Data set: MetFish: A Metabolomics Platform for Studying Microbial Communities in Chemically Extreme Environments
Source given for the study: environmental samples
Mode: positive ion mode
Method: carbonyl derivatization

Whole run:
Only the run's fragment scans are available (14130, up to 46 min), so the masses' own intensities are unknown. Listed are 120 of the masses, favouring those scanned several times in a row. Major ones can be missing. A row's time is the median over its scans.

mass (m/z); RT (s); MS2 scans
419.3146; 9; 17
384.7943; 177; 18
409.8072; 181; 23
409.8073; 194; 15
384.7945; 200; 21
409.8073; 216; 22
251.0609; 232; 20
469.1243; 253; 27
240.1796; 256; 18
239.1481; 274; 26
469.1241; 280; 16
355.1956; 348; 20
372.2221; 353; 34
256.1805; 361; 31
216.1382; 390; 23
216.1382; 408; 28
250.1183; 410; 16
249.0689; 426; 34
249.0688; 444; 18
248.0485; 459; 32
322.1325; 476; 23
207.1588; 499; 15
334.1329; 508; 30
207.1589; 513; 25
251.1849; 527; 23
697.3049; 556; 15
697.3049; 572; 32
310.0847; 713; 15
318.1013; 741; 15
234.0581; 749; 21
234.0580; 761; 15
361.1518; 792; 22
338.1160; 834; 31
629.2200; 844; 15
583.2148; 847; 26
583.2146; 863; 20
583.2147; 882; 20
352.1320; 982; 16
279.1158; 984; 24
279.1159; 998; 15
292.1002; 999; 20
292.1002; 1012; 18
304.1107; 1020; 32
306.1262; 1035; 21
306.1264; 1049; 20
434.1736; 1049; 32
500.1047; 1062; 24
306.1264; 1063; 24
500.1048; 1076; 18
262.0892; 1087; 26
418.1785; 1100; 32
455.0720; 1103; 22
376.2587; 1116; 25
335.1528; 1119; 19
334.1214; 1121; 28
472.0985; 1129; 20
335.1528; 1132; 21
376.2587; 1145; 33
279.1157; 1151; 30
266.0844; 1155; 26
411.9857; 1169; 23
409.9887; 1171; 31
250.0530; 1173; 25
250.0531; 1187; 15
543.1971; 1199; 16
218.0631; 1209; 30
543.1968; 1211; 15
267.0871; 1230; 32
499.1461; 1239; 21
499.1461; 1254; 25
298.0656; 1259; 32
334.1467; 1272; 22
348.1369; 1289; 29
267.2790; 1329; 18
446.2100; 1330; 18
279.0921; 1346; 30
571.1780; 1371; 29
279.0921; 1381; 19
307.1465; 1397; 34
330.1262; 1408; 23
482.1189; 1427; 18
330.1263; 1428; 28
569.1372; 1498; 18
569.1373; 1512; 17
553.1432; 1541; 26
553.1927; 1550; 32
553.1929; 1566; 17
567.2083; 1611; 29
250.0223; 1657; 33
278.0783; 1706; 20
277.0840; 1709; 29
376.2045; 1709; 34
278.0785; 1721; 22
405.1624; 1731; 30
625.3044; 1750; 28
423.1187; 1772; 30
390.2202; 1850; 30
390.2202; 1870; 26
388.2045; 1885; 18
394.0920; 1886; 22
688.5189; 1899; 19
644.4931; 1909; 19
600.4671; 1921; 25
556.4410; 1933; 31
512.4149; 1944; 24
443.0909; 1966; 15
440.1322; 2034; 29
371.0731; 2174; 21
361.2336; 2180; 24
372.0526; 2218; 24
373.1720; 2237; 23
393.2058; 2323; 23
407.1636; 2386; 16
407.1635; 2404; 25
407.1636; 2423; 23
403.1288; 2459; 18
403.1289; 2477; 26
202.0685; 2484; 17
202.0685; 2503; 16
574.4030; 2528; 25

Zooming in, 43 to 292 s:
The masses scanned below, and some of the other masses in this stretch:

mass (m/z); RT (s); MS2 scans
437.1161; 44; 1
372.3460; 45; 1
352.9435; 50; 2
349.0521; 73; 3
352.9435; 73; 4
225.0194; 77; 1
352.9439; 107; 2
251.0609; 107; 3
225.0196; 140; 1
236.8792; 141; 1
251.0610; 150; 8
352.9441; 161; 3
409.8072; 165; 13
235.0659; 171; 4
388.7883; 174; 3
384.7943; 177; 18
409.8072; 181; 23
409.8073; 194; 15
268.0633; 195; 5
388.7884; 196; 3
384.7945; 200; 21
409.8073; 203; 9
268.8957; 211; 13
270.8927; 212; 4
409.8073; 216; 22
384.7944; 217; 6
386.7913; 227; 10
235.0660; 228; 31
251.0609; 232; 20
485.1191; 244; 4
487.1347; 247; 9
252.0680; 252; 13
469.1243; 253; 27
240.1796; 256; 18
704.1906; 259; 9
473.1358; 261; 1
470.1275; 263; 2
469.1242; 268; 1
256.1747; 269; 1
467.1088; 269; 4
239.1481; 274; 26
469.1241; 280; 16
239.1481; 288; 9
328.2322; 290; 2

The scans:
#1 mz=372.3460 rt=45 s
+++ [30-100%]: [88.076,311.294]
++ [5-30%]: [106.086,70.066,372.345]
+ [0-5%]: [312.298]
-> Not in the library, but it fragments like Lauryl diethanolamide (CCCCCCCCCCCC(=O)N(CCO)CCO) offset by +84.0939 = +C6H12. 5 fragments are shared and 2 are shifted. So [M+H]+ of C22H45NO3. Likely change: C6H12 more (longer chain). The scaffold is a hypothesis.
Peak assignments:
- 372.345 = C22H46NO3+ (precursor)
- 311.294 = C20H39O2+ (C2H7NO lost)
- 106.086 = C4H12NO2+
- 88.076 = C4H10NO+
- 70.066 = C4H8N+

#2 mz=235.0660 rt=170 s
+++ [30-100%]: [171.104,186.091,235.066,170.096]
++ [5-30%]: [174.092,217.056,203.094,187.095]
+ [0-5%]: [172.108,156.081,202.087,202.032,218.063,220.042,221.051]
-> Reads as calcium adduct ion (CaC6H17N3O2S+). (p = 0.57)

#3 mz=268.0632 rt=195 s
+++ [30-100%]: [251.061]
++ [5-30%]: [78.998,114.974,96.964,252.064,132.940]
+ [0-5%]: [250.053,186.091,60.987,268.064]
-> Ion C12H14NO4S+, likely [M+H]+ of C12H13NO4S; structure open. (p = 0.88). Likely class: Naphthalenes.
Possible structures for C12H13NO4S [M+H]+ (probability):
- 6-(dimethylamino)-4-hydroxynaphthalene-2-sulfonic acid, CN(C)c1ccc2cc(S(=O)(=O)O)cc(O)c2c1 (16%)
- 5-(dimethylamino)-1-hydroxynaphthalene-2-sulfonic acid, CN(C)c1cccc2c(O)c(S(=O)(=O)O)ccc12 (16%)
- something else (68%)
Peak assignments:
- 268.064 = C12H14NO4S+ (precursor)
- 250.053 = C12H12NO3S+ (H2O lost)

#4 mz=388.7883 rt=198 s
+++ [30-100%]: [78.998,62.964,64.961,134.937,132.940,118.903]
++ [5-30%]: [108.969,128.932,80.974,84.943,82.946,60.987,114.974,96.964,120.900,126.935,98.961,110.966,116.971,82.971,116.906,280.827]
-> Likely inorganic or metal-containing ion. (p = 0.80)

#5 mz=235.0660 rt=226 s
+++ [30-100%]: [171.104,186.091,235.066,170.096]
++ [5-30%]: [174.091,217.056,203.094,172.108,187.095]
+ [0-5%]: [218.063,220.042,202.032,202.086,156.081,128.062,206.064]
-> Reads as calcium adduct ion (CaC6H17N3O2S+). (p = 0.57)

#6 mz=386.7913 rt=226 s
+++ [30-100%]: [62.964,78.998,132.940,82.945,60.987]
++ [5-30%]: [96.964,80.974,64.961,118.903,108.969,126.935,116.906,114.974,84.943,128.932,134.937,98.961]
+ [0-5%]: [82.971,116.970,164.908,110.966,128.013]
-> Likely inorganic or metal-containing ion. (p = 0.80)

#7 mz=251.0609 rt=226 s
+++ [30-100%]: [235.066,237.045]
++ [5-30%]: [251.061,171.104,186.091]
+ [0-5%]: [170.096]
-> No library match. Formula candidates: C10H11N4O2S+ 0.08.

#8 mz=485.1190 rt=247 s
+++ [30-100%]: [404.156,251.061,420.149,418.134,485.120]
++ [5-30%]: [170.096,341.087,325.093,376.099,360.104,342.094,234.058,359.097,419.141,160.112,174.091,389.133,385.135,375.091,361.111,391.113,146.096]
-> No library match. Formula candidates: C24H25N2O5S2+ 0.09.

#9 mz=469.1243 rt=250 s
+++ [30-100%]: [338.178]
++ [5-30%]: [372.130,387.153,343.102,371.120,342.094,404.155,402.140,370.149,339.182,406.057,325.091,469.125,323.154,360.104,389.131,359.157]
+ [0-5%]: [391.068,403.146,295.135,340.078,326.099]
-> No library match. Formula candidates: C24H25N2O4S2+ 0.20.

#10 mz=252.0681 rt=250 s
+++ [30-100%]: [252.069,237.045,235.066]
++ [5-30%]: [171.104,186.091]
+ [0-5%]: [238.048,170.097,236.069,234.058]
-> Tentatively Dansyl acid, CN(C)c1cccc2c(S(=O)(=O)O)cccc12 or a related isomer (C12H13NO3S, [M+H]+). (p = 0.51). Likely class: Naphthalenes.
Possible structures for C12H13NO3S [M+H]+ (probability):
- Dansyl acid, CN(C)c1cccc2c(S(=O)(=O)O)cccc12 (39%)
- something else (61%)
Peak assignments:
- 252.069 = C12H14NO3S+ (precursor)
- 186.091 = C12H12NO+ (H2O2S lost)
- 170.097 = C12H12N+ (H2O3S lost)

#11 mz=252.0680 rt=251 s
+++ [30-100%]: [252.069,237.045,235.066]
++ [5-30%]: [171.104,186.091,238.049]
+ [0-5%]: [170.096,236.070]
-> Tentatively Dansyl acid, CN(C)c1cccc2c(S(=O)(=O)O)cccc12 or a related isomer (C12H13NO3S, [M+H]+). (p = 0.51). Likely class: Naphthalenes.
Possible structures for C12H13NO3S [M+H]+ (probability):
- Dansyl acid, CN(C)c1cccc2c(S(=O)(=O)O)cccc12 (39%)
- something else (61%)
Peak assignments:
- 252.069 = C12H14NO3S+ (precursor)
- 186.091 = C12H12NO+ (H2O2S lost)
- 170.096 = C12H12N+ (H2O3S lost)

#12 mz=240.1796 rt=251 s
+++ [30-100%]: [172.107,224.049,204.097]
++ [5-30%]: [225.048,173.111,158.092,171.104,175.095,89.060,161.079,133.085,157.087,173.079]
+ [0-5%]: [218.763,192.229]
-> Best ion formula, uncertain: C10H26NO5+. Some main peaks are unassigned, so the spectrum may be mixed.

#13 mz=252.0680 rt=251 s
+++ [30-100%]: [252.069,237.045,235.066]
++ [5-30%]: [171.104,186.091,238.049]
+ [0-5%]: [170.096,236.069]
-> Tentatively Dansyl acid, CN(C)c1cccc2c(S(=O)(=O)O)cccc12 or a related isomer (C12H13NO3S, [M+H]+). (p = 0.51). Likely class: Naphthalenes.
Possible structures for C12H13NO3S [M+H]+ (probability):
- Dansyl acid, CN(C)c1cccc2c(S(=O)(=O)O)cccc12 (39%)
- something else (61%)
Peak assignments:
- 252.069 = C12H14NO3S+ (precursor)
- 186.091 = C12H12NO+ (H2O2S lost)
- 170.096 = C12H12N+ (H2O3S lost)

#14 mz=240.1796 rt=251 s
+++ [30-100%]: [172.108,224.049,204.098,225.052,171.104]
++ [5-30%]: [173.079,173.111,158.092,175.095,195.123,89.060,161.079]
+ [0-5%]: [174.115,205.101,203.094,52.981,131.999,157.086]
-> Best ion formula, uncertain: C10H26NO5+.

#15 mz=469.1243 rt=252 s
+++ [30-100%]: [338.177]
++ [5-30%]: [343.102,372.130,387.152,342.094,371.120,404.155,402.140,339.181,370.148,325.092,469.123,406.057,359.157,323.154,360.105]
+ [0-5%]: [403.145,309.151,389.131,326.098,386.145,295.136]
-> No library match. Formula candidates: C24H25N2O4S2+ 0.21.

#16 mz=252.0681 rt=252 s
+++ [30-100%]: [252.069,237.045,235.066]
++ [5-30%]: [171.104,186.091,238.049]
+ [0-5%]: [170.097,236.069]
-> Tentatively Dansyl acid, CN(C)c1cccc2c(S(=O)(=O)O)cccc12 or a related isomer (C12H13NO3S, [M+H]+). (p = 0.51). Likely class: Naphthalenes.
Possible structures for C12H13NO3S [M+H]+ (probability):
- Dansyl acid, CN(C)c1cccc2c(S(=O)(=O)O)cccc12 (39%)
- something else (61%)
Peak assignments:
- 252.069 = C12H14NO3S+ (precursor)
- 186.091 = C12H12NO+ (H2O2S lost)
- 170.097 = C12H12N+ (H2O3S lost)

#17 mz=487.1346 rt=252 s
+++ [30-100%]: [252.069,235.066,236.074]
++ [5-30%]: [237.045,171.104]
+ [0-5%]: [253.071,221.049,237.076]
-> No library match. Formula candidates: C23H23N2O10+ 0.09.

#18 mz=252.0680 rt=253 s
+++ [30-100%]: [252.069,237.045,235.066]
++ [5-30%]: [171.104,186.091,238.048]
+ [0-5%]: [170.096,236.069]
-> Tentatively Dansyl acid, CN(C)c1cccc2c(S(=O)(=O)O)cccc12 or a related isomer (C12H13NO3S, [M+H]+). (p = 0.51). Likely class: Naphthalenes.
Possible structures for C12H13NO3S [M+H]+ (probability):
- Dansyl acid, CN(C)c1cccc2c(S(=O)(=O)O)cccc12 (39%)
- something else (61%)
Peak assignments:
- 252.069 = C12H14NO3S+ (precursor)
- 186.091 = C12H12NO+ (H2O2S lost)
- 170.096 = C12H12N+ (H2O3S lost)

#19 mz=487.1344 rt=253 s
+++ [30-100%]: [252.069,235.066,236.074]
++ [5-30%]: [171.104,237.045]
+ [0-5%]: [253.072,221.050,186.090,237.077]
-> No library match. Formula candidates: C23H23N2O10+ 0.08.

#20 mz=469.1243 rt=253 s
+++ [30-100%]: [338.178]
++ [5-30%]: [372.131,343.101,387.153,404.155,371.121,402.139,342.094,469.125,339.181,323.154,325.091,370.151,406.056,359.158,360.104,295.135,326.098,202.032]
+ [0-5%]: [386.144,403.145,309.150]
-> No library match. Formula candidates: C24H25N2O4S2+ 0.20.

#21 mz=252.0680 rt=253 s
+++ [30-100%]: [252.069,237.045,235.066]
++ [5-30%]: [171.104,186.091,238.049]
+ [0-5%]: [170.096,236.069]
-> Tentatively Dansyl acid, CN(C)c1cccc2c(S(=O)(=O)O)cccc12 or a related isomer (C12H13NO3S, [M+H]+). (p = 0.51). Likely class: Naphthalenes.
Possible structures for C12H13NO3S [M+H]+ (probability):
- Dansyl acid, CN(C)c1cccc2c(S(=O)(=O)O)cccc12 (39%)
- something else (61%)
Peak assignments:
- 252.069 = C12H14NO3S+ (precursor)
- 186.091 = C12H12NO+ (H2O2S lost)
- 170.096 = C12H12N+ (H2O3S lost)

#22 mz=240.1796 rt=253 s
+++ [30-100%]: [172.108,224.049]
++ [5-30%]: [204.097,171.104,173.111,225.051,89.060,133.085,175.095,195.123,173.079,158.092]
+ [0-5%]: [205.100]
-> Best ion formula, uncertain: C10H26NO5+.

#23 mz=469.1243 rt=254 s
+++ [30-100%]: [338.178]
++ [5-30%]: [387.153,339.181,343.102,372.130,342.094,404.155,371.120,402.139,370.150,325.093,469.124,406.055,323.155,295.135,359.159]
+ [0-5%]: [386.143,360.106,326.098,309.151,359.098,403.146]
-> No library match. Formula candidates: C24H25N2O4S2+ 0.20.

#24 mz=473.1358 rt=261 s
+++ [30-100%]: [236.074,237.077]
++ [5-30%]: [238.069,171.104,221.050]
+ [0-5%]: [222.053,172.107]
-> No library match. Formula candidates: C23H25N2O7S+ 0.10.

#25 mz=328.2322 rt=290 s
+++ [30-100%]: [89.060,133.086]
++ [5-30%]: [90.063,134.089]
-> Best ion formula, uncertain: C14H34NO7+. (p = 0.51).
Peak assignments:
- 133.086 = C6H13O3+
- 89.060 = C4H9O2+

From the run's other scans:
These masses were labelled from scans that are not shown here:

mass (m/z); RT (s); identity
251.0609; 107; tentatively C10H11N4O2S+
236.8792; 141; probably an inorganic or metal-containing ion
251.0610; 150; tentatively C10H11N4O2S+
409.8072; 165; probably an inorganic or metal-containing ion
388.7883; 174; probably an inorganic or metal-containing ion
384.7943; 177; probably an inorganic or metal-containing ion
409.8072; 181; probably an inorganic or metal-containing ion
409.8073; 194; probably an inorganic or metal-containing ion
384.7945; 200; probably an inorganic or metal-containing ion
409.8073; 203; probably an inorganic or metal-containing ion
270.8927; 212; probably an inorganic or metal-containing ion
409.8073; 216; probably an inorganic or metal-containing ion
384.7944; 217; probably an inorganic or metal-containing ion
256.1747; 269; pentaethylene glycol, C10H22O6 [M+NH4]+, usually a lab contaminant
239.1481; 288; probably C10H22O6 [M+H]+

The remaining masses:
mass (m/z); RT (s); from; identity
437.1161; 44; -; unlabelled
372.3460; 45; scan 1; probably C22H45NO3 [M+H]+
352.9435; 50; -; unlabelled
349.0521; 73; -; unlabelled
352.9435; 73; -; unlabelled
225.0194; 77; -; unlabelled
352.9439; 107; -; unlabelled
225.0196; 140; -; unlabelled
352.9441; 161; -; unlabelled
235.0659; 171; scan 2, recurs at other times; probably a calcium adduct ion (perhaps background, or a peak's tail)
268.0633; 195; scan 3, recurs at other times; probably C12H13NO4S [M+H]+ (perhaps background, or a peak's tail)
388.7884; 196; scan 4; probably an inorganic or metal-containing ion
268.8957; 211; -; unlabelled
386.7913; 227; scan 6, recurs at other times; probably an inorganic or metal-containing ion (perhaps background, or a peak's tail)
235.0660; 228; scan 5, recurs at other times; probably a calcium adduct ion (perhaps background, or a peak's tail)
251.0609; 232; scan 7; unlabelled
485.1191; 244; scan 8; unlabelled
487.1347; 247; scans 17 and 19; unlabelled
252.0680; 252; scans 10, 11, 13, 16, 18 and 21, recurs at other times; tentatively Dansyl acid or an isomer, C12H13NO3S [M+H]+ (perhaps background, or a peak's tail)
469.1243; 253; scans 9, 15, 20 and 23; unlabelled
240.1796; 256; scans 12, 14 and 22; tentatively C10H26NO5+ (the spectrum may be mixed)
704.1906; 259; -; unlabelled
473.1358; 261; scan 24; unlabelled
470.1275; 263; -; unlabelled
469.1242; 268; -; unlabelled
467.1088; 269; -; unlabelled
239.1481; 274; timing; probably [M+H]+ of the molecule that gives 256.1747 (pentaethylene glycol), usually a lab contaminant
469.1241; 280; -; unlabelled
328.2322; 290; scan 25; tentatively C14H34NO7+

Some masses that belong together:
- At 269 s, 2 masses probably come from one molecule, pentaethylene glycol (C10H22O6), usually a lab contaminant: 256.1747 [M+NH4]+ and 239.1481 [M+H]+.